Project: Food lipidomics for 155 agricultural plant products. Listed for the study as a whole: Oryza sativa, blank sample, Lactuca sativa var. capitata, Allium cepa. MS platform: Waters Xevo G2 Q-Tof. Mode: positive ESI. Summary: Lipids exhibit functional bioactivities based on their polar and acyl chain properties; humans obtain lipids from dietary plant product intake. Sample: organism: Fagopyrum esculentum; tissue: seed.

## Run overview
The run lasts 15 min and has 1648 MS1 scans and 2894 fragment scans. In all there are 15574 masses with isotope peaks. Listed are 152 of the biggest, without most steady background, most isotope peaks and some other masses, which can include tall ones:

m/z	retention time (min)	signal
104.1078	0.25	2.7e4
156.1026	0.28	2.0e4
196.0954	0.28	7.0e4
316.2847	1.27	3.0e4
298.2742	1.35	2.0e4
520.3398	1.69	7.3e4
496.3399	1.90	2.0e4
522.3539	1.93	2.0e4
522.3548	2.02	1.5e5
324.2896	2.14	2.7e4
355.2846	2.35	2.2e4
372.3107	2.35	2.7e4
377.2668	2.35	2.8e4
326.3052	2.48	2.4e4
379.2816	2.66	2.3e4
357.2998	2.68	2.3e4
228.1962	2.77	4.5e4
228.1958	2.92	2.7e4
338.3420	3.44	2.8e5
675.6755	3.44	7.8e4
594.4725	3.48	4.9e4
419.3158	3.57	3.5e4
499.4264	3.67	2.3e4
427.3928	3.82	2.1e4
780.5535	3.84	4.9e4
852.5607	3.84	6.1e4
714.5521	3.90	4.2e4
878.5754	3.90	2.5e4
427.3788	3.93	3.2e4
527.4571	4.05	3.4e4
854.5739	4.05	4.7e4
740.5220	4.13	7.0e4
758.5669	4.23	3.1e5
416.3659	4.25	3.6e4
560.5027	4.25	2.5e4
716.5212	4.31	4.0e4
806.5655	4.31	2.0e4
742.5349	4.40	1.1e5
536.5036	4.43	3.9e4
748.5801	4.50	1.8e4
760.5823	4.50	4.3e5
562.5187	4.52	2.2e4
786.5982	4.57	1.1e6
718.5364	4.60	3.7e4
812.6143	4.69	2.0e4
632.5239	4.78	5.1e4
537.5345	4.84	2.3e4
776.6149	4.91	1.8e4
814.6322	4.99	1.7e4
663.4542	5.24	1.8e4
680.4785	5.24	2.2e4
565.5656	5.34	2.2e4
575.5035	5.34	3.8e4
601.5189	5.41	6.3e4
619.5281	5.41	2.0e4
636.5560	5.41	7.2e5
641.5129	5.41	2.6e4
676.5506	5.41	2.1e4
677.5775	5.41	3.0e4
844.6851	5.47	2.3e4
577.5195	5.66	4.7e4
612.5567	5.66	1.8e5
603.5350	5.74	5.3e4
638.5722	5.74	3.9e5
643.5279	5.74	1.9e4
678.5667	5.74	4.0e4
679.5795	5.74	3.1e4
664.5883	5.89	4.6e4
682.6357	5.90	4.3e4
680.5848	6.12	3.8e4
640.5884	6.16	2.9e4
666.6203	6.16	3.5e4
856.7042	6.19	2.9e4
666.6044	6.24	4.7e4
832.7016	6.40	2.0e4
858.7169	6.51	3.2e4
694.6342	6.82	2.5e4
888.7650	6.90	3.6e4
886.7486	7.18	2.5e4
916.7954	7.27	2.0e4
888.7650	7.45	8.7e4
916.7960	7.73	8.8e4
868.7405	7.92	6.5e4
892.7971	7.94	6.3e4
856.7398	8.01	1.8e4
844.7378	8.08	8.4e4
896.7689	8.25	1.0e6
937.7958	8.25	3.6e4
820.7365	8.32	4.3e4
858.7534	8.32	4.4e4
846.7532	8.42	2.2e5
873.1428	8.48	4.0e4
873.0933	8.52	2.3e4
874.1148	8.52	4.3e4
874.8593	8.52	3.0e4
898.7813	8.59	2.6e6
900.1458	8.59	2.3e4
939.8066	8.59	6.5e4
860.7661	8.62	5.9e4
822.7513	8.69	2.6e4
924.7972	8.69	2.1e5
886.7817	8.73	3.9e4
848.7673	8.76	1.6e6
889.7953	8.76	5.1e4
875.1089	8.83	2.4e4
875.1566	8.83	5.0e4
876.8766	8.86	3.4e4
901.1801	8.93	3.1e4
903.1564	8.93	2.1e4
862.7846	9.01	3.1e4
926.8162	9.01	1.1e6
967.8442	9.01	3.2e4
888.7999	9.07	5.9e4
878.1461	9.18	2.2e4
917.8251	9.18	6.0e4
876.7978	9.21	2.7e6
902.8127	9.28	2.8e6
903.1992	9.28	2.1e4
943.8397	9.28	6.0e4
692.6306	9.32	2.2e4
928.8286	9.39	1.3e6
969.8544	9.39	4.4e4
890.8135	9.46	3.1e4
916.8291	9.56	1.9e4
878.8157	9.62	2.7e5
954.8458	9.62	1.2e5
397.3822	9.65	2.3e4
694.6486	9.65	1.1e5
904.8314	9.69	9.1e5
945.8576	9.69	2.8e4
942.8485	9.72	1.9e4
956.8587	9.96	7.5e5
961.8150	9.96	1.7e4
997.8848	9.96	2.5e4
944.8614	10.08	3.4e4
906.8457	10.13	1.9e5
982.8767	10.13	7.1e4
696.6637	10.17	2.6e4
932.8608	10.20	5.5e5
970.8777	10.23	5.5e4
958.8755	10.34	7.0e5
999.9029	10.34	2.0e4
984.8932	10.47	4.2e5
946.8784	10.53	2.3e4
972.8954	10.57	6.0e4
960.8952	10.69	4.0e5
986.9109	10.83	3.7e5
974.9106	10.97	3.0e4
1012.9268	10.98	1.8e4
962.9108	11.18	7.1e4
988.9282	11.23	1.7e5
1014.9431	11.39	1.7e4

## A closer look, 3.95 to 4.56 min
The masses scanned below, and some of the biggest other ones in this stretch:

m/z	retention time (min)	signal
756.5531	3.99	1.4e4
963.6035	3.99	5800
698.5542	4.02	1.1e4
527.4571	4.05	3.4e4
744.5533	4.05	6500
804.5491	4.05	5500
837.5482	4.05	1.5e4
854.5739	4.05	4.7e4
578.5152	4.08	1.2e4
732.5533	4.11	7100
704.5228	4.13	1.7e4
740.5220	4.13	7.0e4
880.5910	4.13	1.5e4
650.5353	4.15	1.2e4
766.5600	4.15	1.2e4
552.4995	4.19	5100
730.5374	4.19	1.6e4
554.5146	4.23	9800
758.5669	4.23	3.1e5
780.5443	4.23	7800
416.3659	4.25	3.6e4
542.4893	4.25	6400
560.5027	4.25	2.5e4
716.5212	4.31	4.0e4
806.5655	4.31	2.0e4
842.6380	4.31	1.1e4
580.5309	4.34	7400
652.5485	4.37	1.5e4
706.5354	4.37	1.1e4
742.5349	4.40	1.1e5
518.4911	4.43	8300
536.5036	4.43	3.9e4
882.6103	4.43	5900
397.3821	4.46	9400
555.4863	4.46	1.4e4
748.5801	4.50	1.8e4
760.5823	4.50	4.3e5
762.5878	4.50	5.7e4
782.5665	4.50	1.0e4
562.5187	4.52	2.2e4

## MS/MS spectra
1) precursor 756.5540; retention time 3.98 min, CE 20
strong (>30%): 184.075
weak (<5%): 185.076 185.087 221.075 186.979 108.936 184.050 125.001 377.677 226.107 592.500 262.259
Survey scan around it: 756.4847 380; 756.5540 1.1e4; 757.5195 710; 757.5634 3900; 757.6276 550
Lipid: PC 34:3 (C42H78NO8P, [M+H]+).

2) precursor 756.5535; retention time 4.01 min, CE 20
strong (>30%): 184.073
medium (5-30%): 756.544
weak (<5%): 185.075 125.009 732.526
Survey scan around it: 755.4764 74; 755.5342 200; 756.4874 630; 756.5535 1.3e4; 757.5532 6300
[M+H]+ of PC 34:3, C42H78NO8P. Estimated probability 0.91.
Annotated peaks: 184.073 = C5H15NO4P+

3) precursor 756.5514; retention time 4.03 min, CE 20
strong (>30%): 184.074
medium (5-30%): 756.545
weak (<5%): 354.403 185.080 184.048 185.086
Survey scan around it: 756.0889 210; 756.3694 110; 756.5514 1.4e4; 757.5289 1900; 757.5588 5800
[M+H]+ of PC 34:3, C42H78NO8P (rule-based lipid annotation). Only the total of carbons and double bonds is known.

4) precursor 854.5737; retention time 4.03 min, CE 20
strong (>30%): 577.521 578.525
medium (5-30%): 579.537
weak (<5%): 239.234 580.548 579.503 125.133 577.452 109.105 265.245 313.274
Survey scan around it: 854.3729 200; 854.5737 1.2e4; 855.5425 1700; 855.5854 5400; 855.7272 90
Ion formula C43H85NO13P+; adduct and structure open. Estimated probability 1.00. Class: Glycerophospholipids.
Annotated peaks: 577.521 = C37H69O4+; 579.537 = C37H71O4+

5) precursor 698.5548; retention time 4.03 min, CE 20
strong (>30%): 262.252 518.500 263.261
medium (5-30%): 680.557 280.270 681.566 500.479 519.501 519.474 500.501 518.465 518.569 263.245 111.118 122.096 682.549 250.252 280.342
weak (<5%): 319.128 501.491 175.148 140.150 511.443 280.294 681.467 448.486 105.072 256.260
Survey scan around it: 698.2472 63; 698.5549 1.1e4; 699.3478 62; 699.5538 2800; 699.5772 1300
Likely formula C40H75NO8 ([M+H]+, ion C40H76NO8+). Estimated probability 0.91. Class: Sphingolipids.
Annotated peaks: 111.118 = C8H15+; 122.096 = C8H12N+; 175.148 = C13H19+; 250.252 = C17H32N+; 262.252 = C18H32N+; 500.501 = C31H66NO3+; 518.569 = C36H72N+; 519.474 = C34H63O3+

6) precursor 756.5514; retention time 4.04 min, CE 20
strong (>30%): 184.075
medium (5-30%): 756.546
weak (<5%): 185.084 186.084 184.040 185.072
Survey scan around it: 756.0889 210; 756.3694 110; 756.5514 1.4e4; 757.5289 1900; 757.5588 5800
Lipid: PC 34:3 (C42H78NO8P, [M+H]+).

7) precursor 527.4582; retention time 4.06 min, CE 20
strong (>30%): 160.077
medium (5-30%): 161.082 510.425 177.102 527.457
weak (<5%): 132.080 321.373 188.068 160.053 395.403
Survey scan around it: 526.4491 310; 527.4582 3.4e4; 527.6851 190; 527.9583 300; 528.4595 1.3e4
N-lignoceroyl-5-hydroxytryptamide, C34H58N2O2, [M+H]+, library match (level 2). SMILES CCCCCCCCCCCCCCCCCCCCCCCC(=O)NCCc1c[nH]c2ccc(O)cc12 Branching and double-bond position are not determined by this spectrum.
Annotated peaks: 132.080 = C9H10N+; 160.077 = C10H10NO+; 177.102 = C10H13N2O+; 527.457 = C34H59N2O2+ (precursor)

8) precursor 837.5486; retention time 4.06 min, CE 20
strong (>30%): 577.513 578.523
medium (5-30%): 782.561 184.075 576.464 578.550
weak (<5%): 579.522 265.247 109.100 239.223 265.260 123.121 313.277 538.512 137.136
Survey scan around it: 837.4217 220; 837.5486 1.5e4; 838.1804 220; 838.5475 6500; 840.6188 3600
Likely formula C43H81O13P ([M+H]+, ion C43H82O13P+). Estimated probability 0.96. Class: Glycerophospholipids.

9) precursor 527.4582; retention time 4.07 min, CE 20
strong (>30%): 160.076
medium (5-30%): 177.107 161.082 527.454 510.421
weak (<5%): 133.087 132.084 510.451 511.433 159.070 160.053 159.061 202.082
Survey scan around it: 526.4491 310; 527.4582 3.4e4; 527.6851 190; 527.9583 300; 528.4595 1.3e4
C34H58N2O2, seen as [M+H]+. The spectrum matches N-lignoceroyl-5-hydroxytryptamide, CCCCCCCCCCCCCCCCCCCCCCCC(=O)NCCc1c[nH]c2ccc(O)cc12 (MSI level 2). Chain isomers are possible.
Annotated peaks: 160.076 = C10H10NO+; 527.454 = C34H59N2O2+ (precursor)

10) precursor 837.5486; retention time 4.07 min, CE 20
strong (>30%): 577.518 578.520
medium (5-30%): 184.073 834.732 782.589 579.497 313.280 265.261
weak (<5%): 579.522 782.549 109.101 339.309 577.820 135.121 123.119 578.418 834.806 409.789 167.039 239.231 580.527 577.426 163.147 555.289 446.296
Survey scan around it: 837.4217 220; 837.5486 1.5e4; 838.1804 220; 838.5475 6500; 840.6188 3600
Likely formula C43H81O13P ([M+H]+, ion C43H82O13P+). Estimated probability 0.95. Class: Glycerophospholipids.
Annotated peaks: 577.518 = C37H69O4+; 579.497 = C36H67O5+

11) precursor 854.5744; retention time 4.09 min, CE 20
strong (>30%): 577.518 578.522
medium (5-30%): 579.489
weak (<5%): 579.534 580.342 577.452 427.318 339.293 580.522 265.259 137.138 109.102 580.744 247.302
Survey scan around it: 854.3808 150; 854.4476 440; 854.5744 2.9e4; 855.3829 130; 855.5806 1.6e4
Comes out with scan 8, and together they fit one molecule, C43H81O13P, as [M+H]+ there and [M+NH4]+ here. So this ion is probably C43H85NO13P+.
Annotated peaks: 577.518 = C37H69O4+; 579.534 = C37H71O4+

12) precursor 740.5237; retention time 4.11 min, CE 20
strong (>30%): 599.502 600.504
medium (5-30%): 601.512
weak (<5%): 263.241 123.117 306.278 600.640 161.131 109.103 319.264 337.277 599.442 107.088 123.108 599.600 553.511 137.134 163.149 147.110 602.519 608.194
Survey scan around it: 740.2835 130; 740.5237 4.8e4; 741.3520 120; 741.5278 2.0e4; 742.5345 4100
PE 36:4, C41H74NO8P, [M+H]+; phosphatidylethanolamine by its class-specific fragments.
Annotated peaks: 123.117 = C9H15+; 599.502 = C39H67O4+

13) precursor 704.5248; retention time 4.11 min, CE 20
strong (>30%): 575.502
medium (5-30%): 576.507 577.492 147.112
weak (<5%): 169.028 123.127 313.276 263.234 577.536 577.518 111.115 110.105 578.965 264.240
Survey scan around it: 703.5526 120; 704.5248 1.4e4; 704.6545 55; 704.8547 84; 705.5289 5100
Ion formula C38H75NO8P+; adduct and structure open. Estimated probability 0.99. Class: Glycerophospholipids.
Annotated peaks: 575.502 = C37H67O4+; 577.492 = C33H70O5P+

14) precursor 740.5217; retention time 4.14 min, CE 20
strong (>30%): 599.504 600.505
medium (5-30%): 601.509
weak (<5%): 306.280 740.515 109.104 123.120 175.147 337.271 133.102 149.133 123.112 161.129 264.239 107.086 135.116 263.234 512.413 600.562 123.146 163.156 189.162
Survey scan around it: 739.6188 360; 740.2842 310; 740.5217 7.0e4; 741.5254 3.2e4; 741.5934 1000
Fragments are those of a phosphatidylethanolamine. Mass fits PE 36:4, C41H74NO8P, as [M+H]+. Sum composition; the individual chains are not resolved.
Annotated peaks: 599.504 = C39H67O4+; 740.515 = C41H75NO8P+ (precursor)

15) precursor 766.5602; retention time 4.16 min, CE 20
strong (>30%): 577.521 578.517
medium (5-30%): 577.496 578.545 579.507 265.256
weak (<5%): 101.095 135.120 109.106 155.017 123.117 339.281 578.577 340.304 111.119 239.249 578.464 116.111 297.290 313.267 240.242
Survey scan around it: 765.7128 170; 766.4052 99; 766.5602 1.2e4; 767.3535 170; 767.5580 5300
Tentative composition C40H81NO10P+. Estimated probability 0.85. Class: Glycerophospholipids.
Annotated peaks: 577.496 = C33H70O5P+; 577.521 = C37H69O4+; 578.517 = C36H68NO4+; 579.507 = C33H72O5P+

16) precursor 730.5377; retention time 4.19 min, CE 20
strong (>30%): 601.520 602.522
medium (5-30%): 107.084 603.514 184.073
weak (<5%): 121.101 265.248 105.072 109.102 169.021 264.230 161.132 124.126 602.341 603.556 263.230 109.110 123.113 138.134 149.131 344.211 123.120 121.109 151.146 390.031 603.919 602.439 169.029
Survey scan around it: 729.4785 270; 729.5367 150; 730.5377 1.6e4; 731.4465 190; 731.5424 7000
Ion formula C40H77NO8P+; adduct and structure open. Estimated probability 0.90.
Annotated peaks: 121.101 = C9H13+; 184.073 = C5H15NO4P+; 601.520 = C39H69O4+

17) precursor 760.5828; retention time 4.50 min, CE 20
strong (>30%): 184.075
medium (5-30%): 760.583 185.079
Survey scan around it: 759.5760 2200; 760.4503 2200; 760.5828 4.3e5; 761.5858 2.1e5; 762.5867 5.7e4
Likely formula C42H82NO8P ([M+H]+, ion C42H83NO8P+). Estimated probability 0.81. Class: Glycerophospholipids.
Annotated peaks: 184.075 = C12H10NO+; 760.583 = C42H83NO8P+ (precursor)

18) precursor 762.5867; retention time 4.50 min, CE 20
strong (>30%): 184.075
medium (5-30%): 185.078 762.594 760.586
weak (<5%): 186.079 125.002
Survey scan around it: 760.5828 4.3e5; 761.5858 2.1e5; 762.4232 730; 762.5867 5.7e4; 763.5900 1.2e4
Probably PC 34:1, C42H82NO8P, as [M+H]+. What was isolated is the M+2 isotope of that ion. Estimated probability 0.78.

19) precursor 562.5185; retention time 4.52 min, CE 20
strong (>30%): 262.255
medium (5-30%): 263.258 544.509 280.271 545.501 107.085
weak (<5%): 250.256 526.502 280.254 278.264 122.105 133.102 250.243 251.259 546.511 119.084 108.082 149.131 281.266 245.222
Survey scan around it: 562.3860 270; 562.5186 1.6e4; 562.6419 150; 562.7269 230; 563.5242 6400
Likely formula C36H67NO3 ([M+H]+, ion C36H68NO3+). This scan alone may not settle the call. Estimated probability 0.85.
Annotated peaks: 107.085 = C8H11+; 262.255 = C18H32N+; 544.509 = C36H66NO2+

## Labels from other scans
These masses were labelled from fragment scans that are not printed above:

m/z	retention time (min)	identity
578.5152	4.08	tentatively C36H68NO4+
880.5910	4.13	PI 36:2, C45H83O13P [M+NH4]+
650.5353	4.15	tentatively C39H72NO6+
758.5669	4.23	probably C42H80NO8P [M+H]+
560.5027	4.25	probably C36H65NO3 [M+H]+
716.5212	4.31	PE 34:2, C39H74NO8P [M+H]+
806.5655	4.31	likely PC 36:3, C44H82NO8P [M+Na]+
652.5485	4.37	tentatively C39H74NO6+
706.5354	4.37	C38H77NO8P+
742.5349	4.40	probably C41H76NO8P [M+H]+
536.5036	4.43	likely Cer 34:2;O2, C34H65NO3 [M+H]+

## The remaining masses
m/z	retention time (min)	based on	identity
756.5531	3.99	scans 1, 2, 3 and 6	PC 34:3, C42H78NO8P [M+H]+
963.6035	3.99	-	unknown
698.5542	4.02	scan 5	probably C40H75NO8 [M+H]+
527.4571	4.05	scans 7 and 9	putatively N-lignoceroyl-5-hydroxytryptamide or an isomer, C34H58N2O2 [M+H]+
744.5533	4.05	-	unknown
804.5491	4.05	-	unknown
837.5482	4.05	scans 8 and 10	probably C43H81O13P [M+H]+
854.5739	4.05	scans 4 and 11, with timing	probably [M+NH4]+ of the molecule that gives 837.5482 (C43H81O13P)
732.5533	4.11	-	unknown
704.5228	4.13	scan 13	C38H75NO8P+
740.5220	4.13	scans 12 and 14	PE 36:4, C41H74NO8P [M+H]+
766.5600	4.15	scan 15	tentatively C40H81NO10P+
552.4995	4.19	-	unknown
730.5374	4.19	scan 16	C40H77NO8P+
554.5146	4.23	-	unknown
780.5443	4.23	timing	probably [M+Na]+ of the molecule that gives 758.5669 (C42H80NO8P)
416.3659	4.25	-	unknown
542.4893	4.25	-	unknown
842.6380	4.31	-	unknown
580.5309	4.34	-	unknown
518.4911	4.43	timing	probably [M+H-H2O]+ of the molecule that gives 536.5036 (likely Cer 34:2;O2)
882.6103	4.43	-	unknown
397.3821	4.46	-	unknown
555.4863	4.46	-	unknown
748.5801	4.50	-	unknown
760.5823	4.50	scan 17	probably C42H82NO8P [M+H]+
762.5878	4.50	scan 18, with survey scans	probably an isotope peak of 760.5823
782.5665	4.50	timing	probably [M+Na]+ of the molecule that gives 760.5823 (C42H82NO8P)
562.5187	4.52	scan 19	probably C36H67NO3 [M+H]+

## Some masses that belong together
- At 4.05 min, 2 masses probably come from one molecule, C43H81O13P: 837.5482 [M+H]+ and 854.5739 [M+NH4]+.
- At 4.23 min, 2 masses probably come from one molecule, C42H80NO8P: 758.5669 [M+H]+ and 780.5443 [M+Na]+.
- At 4.43 min, 2 masses probably come from one molecule, likely Cer 34:2;O2 (C34H65NO3): 536.5036 [M+H]+ and 518.4911 [M+H-H2O]+.
- At 4.50 min, 2 masses probably come from one molecule, C42H82NO8P: 760.5823 [M+H]+ and 782.5665 [M+Na]+.